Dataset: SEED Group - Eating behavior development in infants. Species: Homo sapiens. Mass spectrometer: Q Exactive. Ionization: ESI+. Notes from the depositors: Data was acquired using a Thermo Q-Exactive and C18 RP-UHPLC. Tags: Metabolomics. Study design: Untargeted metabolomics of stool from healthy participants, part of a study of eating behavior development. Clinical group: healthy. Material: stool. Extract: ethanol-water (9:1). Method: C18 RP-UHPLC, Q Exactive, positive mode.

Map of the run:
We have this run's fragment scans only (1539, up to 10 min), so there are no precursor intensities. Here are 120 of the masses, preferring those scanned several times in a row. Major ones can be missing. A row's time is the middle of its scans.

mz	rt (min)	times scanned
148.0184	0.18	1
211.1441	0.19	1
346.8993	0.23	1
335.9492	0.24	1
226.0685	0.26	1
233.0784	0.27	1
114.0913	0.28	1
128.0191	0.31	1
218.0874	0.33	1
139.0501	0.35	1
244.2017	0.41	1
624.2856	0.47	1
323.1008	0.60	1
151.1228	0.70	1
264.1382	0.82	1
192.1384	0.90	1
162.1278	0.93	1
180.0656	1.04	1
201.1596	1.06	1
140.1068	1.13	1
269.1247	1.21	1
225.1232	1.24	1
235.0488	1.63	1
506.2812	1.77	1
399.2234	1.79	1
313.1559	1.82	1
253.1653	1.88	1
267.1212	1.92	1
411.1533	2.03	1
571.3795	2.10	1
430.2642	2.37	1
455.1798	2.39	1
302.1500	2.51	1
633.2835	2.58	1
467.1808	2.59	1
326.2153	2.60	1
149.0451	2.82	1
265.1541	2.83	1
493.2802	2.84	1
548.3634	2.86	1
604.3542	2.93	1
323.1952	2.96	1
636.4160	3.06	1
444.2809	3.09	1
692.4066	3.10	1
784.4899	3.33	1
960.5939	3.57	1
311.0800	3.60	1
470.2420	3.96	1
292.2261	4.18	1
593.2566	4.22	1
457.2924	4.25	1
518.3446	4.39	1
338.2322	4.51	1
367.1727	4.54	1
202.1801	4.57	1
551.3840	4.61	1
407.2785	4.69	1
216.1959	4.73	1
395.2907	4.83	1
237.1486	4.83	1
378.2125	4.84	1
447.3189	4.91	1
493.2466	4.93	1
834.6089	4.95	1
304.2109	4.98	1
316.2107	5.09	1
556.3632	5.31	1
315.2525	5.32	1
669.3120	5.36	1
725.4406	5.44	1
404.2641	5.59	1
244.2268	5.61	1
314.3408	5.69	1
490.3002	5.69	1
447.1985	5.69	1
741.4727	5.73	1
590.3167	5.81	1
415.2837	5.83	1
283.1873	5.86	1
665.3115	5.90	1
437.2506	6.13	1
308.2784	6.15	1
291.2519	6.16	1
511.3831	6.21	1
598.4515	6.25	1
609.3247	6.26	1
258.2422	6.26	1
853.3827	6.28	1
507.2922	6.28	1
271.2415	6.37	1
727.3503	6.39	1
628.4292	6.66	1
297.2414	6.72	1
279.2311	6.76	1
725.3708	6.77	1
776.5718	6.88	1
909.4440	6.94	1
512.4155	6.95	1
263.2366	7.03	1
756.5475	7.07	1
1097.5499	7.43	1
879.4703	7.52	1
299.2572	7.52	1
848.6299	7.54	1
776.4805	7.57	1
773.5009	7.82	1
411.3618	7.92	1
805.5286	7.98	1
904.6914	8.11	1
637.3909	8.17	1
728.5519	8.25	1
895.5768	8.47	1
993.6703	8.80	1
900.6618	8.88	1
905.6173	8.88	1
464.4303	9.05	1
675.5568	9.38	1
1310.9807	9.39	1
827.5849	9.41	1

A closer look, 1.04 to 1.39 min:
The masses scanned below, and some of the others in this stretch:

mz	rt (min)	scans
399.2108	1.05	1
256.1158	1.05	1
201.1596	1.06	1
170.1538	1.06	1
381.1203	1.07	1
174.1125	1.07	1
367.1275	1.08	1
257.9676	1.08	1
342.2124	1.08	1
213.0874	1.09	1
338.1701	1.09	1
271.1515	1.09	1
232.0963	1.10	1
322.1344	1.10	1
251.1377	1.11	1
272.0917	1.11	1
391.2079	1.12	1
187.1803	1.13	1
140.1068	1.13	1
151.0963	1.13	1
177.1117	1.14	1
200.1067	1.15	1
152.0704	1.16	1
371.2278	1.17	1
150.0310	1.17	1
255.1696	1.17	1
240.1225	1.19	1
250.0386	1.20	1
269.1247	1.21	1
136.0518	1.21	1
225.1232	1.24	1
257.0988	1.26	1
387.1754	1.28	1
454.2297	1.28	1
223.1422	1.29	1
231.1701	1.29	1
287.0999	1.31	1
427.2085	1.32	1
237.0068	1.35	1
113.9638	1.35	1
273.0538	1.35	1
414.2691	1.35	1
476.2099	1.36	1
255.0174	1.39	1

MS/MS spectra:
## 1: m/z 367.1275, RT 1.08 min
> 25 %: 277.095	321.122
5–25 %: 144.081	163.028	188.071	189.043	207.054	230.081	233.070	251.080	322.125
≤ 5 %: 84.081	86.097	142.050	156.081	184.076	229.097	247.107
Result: Precursor loses CH2O2 to 321.122. Low-mass fragments fit 144.081 C10H10N+. Formula candidates: C12H23N4O7S+, score 0.24.

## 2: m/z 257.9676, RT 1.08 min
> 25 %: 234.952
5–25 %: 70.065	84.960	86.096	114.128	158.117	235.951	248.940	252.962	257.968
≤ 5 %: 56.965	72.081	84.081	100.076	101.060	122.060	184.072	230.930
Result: No confident match or formula.

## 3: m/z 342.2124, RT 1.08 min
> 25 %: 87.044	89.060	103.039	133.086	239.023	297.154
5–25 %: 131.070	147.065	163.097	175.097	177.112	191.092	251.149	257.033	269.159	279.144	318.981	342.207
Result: [M+NH4]+ of C14H28O8; a weak lead is CCOC(=O)COCCOCCOCCOCCOCCO or something close to it. (p = 0.51).
Peak formulas, by exact mass: 297.154 C12H25O8+ loss of C2H7N | 279.144 C12H23O7+ | 269.159 C11H25O7+ loss of C3H7NO | 251.149 C11H23O6+ loss of C3H9NO2 | 177.112 C8H17O4+ | 175.097 C8H15O4+ | 163.097 C7H15O4+ | 147.065 C6H11O4+ | 131.070 C6H11O3+ | 103.039 C4H7O3+ | 89.060 C4H9O2+ | 87.044 C4H7O2+
Structure candidates for C14H28O8 [M+NH4]+, most likely first: 42% CCOC(=O)COCCOCCOCCOCCOCCO | 58% none of these

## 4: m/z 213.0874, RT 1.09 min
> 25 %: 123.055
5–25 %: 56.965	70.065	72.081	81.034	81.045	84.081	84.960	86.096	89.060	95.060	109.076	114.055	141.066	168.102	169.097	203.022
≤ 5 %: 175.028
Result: Best ion formula, uncertain: C9H13N2O4+. (p = 0.57).
Peak formulas, by exact mass: 169.097 C8H13N2O2+ loss of CO2 | 141.066 C6H9N2O2+ loss of C3H4O2 | 123.055 C6H7N2O+ loss of C3H6O3 | 114.055 C5H8NO2+ loss of C4H5NO2 | 109.076 C6H9N2+ | 95.060 C5H7N2+ | 89.060 C4H9O2+ | 84.081 C5H10N+ | 81.045 C4H5N2+ | 81.034 C5H5O+ | 72.081 C4H10N+ | 70.065 C4H8N+

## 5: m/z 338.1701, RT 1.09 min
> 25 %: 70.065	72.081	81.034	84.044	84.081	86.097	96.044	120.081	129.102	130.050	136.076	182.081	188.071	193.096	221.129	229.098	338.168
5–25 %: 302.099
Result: Formula candidates: C16H24N3O5+, score 0.90. Top candidate: [M+H]+ of C16H23N3O5. Assuming C16H24N3O5+: fragments: 229.098 C13H13N2O2+, 221.129 C12H17N2O2+, 193.096 C10H13N2O2+, 188.071 C11H10NO2+, 182.081 C9H12NO3+, 136.076 C8H10NO+, 130.050 C5H8NO3+, 129.102 C6H13N2O+, 120.081 C8H10N+, 96.044 C5H6NO+, 86.097 C5H12N+, 84.081 C5H10N+, 84.044 C4H6NO+, 81.034 C5H5O+, 72.081 C4H10N+, 70.065 C4H8N+.

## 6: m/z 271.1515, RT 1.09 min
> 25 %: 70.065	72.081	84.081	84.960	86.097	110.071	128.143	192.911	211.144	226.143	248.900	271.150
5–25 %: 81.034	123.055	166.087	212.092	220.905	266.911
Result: Likely inorganic or metal-containing ion. This scan alone may not settle the call. (p = 0.78)

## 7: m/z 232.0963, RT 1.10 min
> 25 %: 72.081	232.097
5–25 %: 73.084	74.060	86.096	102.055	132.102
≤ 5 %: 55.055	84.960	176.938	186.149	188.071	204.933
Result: Best ion formula, uncertain: C13H14NO3+. This ion alone may not settle the call.

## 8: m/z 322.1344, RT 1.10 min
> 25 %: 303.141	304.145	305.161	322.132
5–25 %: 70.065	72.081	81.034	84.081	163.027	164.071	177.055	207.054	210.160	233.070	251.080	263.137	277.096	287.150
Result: Low-mass fragments fit 84.081 C5H10N+, 81.034 C5H5O+, 72.081 C4H10N+, 70.065 C4H8N+.

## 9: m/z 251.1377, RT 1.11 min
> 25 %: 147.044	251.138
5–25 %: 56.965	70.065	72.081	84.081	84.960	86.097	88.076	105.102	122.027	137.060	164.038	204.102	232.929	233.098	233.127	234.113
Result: Best ion formula, uncertain: C13H19N2O3+. This scan alone may not settle the call. (p = 0.73).
Peak formulas, by exact mass: 251.138 precursor | 234.113 C13H16NO3+ loss of NH3 | 204.102 C12H14NO2+ loss of CH5NO | 147.044 C9H7O2+ | 137.060 C8H9O2+ | 105.102 C4H13N2O+ | 88.076 C4H10NO+ | 86.097 C5H12N+ | 84.081 C5H10N+ | 72.081 C4H10N+ | 70.065 C4H8N+

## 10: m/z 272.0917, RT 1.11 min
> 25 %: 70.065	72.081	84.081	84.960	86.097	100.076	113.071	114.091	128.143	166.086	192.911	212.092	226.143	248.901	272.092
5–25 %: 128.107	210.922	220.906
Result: Best ion formula, uncertain: C15H14NO4+. This spectrum alone may not be enough to confirm it.

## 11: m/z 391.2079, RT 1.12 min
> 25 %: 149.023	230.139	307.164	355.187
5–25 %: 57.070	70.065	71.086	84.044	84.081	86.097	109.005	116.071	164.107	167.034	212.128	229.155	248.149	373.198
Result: Ion C17H31N2O8+, likely [M+H]+ of C17H30N2O8; structure open. (p = 0.91). Class: Carboxylic acids and derivatives. This scan alone may not settle the call.
Peak formulas, by exact mass: 373.198 C17H29N2O7+ loss of H2O | 355.187 C17H27N2O6+ loss of 2 H2O | 307.164 C16H23N2O4+ | 248.149 C11H22NO5+ | 230.139 C11H20NO4+ | 229.155 C11H21N2O3+ | 212.128 C11H18NO3+ | 167.034 C8H7O4+ | 164.107 C10H14NO+ | 149.023 C8H5O3+ | 116.071 C5H10NO2+ | 86.097 C5H12N+ | 84.081 C5H10N+ | 84.044 C4H6NO+ | 71.086 C5H11+ | 70.065 C4H8N+ | 57.070 C4H9+
Structure candidates for C17H30N2O8 [M+H]+, most likely first: 13% CC(C)CC(NCC(=O)C(O)C(O)C(O)CO)C(=O)N1CCCC1C(=O)O (in silico) | 87% none of these

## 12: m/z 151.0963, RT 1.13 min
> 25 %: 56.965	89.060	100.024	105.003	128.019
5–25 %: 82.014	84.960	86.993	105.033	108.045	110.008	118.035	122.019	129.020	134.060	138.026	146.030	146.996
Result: Ion C6H15O4+, likely [M+H]+ of C6H14O4; structure open. Much of the strong signal is not assigned to this ion.

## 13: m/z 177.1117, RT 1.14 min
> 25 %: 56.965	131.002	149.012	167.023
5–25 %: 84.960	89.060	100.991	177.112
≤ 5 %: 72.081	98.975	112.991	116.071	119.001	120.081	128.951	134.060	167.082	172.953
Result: Best ion formula, uncertain: C8H17O4+. This scan alone may not settle the call. Much of the strong signal is not assigned to this ion.

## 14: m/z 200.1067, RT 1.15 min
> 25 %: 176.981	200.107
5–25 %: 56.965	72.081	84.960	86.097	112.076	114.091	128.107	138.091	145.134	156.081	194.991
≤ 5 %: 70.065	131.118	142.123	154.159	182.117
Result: Best ion formula, uncertain: C13H14NO+. This scan alone may not settle the call.

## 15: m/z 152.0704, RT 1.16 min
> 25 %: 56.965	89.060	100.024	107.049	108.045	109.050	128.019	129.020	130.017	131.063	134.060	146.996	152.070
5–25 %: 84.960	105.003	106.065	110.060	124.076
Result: Ion C8H10NO2+, likely [M+H]+ of C8H9NO2; structure open. Much of the strong signal is not assigned to this ion.

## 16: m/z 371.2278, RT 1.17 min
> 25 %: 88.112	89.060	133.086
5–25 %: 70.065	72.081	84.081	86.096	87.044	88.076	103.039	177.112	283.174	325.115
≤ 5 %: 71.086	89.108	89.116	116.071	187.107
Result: [M+H]+ of C16H34O9, probably Octaethylene glycol, OCCOCCOCCOCCOCCOCCOCCOCCO. (p = 0.82).
Peak formulas, by exact mass: 283.174 C12H27O7+ from *OCCOCCOCCOCCOCCOCCO | 177.112 C8H17O4+ from *CCOCCOCCOCCO | 103.039 C4H7O3+ | 89.060 C4H9O2+ from *CCOCCO | 87.044 C4H7O2+
Structure candidates for C16H34O9 [M+H]+, most likely first: 82% Octaethylene glycol, OCCOCCOCCOCCOCCOCCOCCOCCO | 18% none of these

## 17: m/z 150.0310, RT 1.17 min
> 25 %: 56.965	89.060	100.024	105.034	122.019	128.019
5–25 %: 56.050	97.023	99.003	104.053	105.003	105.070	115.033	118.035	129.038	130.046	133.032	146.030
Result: Low-mass fragments fit 89.060 C4H9O2+, 56.050 C3H6N+. Possible markers: 89.060 (polyethylene glycol unit).

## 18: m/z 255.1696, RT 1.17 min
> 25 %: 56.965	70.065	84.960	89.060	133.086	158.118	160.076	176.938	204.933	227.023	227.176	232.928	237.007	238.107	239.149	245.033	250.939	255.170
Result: Best ion formula, uncertain: C13H23N2O3+. This spectrum alone may not be enough to confirm it. Much of the strong signal is not assigned to this ion.

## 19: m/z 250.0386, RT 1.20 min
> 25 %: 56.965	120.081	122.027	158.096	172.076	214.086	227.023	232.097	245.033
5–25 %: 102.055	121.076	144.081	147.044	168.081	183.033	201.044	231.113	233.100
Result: Low-mass fragments fit 102.055 C4H8NO2+.

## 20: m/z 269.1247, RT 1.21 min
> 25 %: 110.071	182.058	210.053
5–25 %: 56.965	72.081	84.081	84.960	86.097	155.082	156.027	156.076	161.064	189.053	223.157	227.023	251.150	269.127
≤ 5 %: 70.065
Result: Low-mass fragments fit 156.076 C6H10N3O2+, 155.082 C7H11N2O2+, 110.071 C5H8N3+, 86.097 C5H12N+, 84.081 C5H10N+, 72.081 C4H10N+. Possible markers: 110.071 (histidine immonium).

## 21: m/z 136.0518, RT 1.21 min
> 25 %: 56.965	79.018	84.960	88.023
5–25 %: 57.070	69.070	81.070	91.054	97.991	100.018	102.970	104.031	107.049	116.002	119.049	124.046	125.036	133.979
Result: Low-mass fragments fit 107.049 C7H7O+, 91.054 C7H7+, 79.018 C5H3O+, 69.070 C5H9+, 57.070 C4H9+. Possible markers: 91.054 (benzyl or tropylium).

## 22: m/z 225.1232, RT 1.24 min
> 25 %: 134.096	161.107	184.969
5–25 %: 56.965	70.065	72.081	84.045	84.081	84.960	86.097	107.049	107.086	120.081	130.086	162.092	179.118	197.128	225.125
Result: Ion C11H17N2O3+, likely [M+H]+ of C11H16N2O3; structure open. (p = 0.84).
Peak formulas, by exact mass: 225.125 precursor | 197.128 C10H17N2O2+ loss of CO | 179.118 C10H15N2O+ loss of CH2O2 | 162.092 C10H12NO+ loss of CH5NO2 | 161.107 C10H13N2+ loss of CH2O2 + H2O | 134.096 C9H12N+ loss of C2H5NO3 | 130.086 C6H12NO2+ loss of C5H5NO | 120.081 C8H10N+ | 107.086 C8H11+ | 107.049 C7H7O+ | 86.097 C5H12N+ | 84.081 C5H10N+ | 84.045 C4H6NO+ | 72.081 C4H10N+ | 70.065 C4H8N+
Structure candidates for C11H16N2O3 [M+H]+, most likely first: 52% 2-amino-6-(2-formylpyrrol-1-yl)hexanoic acid, NC(CCCCn1cccc1C=O)C(=O)O | 48% none of these

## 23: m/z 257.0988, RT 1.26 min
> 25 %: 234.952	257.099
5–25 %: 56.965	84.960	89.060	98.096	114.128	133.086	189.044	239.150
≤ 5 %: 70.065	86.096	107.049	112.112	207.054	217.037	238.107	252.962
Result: Best ion formula, uncertain: C10H18NaO6+. This ion alone may not settle the call.

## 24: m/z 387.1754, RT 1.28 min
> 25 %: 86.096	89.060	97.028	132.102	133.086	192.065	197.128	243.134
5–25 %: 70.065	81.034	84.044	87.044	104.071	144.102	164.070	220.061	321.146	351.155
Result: Best ion formula, uncertain: C17H27N2O8+. (p = 0.64).
Peak formulas, by exact mass: 351.155 C17H23N2O6+ loss of 2 H2O | 321.146 C16H21N2O5+ | 243.134 C11H19N2O4+ | 197.128 C10H17N2O2+ | 192.065 C10H10NO3+ | 164.070 C9H10NO2+ | 144.102 C7H14NO2+ | 132.102 C6H14NO2+ | 104.071 C4H10NO2+ | 97.028 C5H5O2+ | 89.060 C4H9O2+ | 87.044 C4H7O2+ | 86.096 C5H12N+ | 84.044 C4H6NO+ | 81.034 C5H5O+ | 70.065 C4H8N+

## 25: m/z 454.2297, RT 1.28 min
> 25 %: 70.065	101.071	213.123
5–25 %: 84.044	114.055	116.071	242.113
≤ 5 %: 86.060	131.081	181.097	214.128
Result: The ion is C20H32N5O7+. (p = 0.98). Class: Polypeptides.
Peak formulas, by exact mass: 242.113 C10H16N3O4+ | 213.123 C10H17N2O3+ | 116.071 C5H10NO2+ | 114.055 C5H8NO2+ | 101.071 C4H9N2O+ | 86.060 C4H8NO+ | 84.044 C4H6NO+ | 70.065 C4H8N+

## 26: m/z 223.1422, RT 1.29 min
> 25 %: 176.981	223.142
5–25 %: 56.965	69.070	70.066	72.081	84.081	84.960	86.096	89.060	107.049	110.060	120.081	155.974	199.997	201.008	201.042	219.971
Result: Best ion formula, uncertain: C10H20N2NaO2+. This ion alone may not settle the call.

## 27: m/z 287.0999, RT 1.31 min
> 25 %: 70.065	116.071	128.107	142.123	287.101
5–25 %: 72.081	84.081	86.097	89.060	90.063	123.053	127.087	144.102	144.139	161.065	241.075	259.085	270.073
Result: Best ion formula, uncertain: C13H16N2NaO4+. (p = 0.66).
Peak formulas, by exact mass: 287.101 precursor | 270.073 C13H13NNaO4+ loss of NH3 | 144.102 C7H14NO2+ | 128.107 C7H14NO+ | 127.087 C6H11N2O+ | 123.053 C4H8N2NaO+ | 116.071 C5H10NO2+ | 89.060 C4H9O2+ | 86.097 C5H12N+ | 84.081 C5H10N+ | 72.081 C4H10N+ | 70.065 C4H8N+

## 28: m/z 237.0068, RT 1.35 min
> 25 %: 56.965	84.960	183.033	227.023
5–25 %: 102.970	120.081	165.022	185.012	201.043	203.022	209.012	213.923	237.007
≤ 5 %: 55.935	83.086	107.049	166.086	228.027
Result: Probably not a sample metabolite as such: calcium adduct ion, CaC9H9O5+. (p = 0.50)

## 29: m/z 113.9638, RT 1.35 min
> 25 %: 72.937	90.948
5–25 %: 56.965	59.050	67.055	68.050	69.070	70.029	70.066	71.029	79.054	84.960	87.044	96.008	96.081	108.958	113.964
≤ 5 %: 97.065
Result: Probably not a sample metabolite as such: iron adduct ion, FeC2H4NO+. (p = 0.97)

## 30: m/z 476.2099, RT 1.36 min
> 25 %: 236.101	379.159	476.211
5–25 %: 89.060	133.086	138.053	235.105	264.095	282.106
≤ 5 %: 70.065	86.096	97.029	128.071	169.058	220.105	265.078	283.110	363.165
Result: Ion C20H31N5NaO7+, likely [M+Na]+ of C20H31N5O7; structure open. (p = 0.96). Class: Polypeptides.
Peak formulas, by exact mass: 476.211 precursor | 379.159 C15H24N4NaO6+ loss of C5H7NO | 265.078 C7H13N4O7+ | 264.095 C10H15N3NaO4+ | 236.101 C9H15N3NaO3+ | 235.105 C10H16N2NaO3+ | 220.105 C6H14N5O4+ | 138.053 C5H9NNaO2+ | 97.029 C5H5O2+ | 89.060 C4H9O2+ | 86.096 C5H12N+ | 70.065 C4H8N+
Structure candidates for C20H31N5O7 [M+Na]+, most likely first: 11% NC(=O)CCC(NC(=O)C1CC(O)CN1)C(=O)N1CCCC1C(=O)N1CCCC1C(=O)O (in silico) | 6% CC(=O)NC(C)C(=O)NC(CCC(N)=O)C(=O)N1CCCC1C(=O)N1CCCC1C(=O)O (in silico) | 83% none of these

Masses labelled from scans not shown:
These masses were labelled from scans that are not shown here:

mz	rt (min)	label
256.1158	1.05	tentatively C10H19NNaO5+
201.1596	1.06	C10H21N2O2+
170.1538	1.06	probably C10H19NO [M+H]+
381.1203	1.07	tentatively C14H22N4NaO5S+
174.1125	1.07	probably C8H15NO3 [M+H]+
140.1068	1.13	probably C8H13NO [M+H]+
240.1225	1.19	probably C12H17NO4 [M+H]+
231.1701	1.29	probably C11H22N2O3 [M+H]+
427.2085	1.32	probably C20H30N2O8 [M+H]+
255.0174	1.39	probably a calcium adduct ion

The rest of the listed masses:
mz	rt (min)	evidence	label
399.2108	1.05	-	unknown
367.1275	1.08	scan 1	unknown
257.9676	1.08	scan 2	unknown
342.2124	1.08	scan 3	tentatively CCOC(=O)COCCOCCOCCOCCOCCO or an isomer, C14H28O8 [M+NH4]+, usually a lab contaminant
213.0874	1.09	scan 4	tentatively C9H13N2O4+
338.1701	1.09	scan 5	unknown
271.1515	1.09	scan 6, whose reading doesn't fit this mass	unknown
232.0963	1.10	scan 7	tentatively C13H14NO3+
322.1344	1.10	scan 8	unknown
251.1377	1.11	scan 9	tentatively C13H19N2O3+
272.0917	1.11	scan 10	tentatively C15H14NO4+
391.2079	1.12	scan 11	probably C17H30N2O8 [M+H]+
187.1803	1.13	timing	probably [M+NH4]+ of the molecule that gives 170.1538 (C10H19NO)
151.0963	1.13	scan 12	probably C6H14O4 [M+H]+ (the spectrum may be mixed)
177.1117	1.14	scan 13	tentatively C8H17O4+ (the spectrum may be mixed)
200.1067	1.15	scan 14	tentatively C13H14NO+
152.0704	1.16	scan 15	probably C8H9NO2 [M+H]+ (the spectrum may be mixed)
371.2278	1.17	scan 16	likely Octaethylene glycol, C16H34O9 [M+H]+, usually a lab contaminant
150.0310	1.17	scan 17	unknown
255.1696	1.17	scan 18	tentatively C13H23N2O3+ (the spectrum may be mixed)
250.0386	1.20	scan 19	unknown
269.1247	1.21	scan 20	unknown
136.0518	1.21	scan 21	unknown
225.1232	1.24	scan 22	probably C11H16N2O3 [M+H]+
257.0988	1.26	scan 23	tentatively C10H18NaO6+
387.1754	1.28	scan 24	tentatively C17H27N2O8+
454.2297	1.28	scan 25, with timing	probably [M+H]+ of the molecule that gives 476.2099 (C20H31N5O7)
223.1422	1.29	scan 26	tentatively C10H20N2NaO2+
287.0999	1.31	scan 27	tentatively C13H16N2NaO4+
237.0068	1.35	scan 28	probably a calcium adduct ion
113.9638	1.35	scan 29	probably an iron adduct ion
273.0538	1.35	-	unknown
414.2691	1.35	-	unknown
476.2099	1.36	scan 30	probably C20H31N5O7 [M+Na]+

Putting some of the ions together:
- At 1.06 min, 2 masses probably come from one molecule, C10H19NO: 170.1538 [M+H]+ and 187.1803 [M+NH4]+.
- At 1.36 min, 2 masses probably come from one molecule, C20H31N5O7: 476.2099 [M+Na]+ and 454.2297 [M+H]+.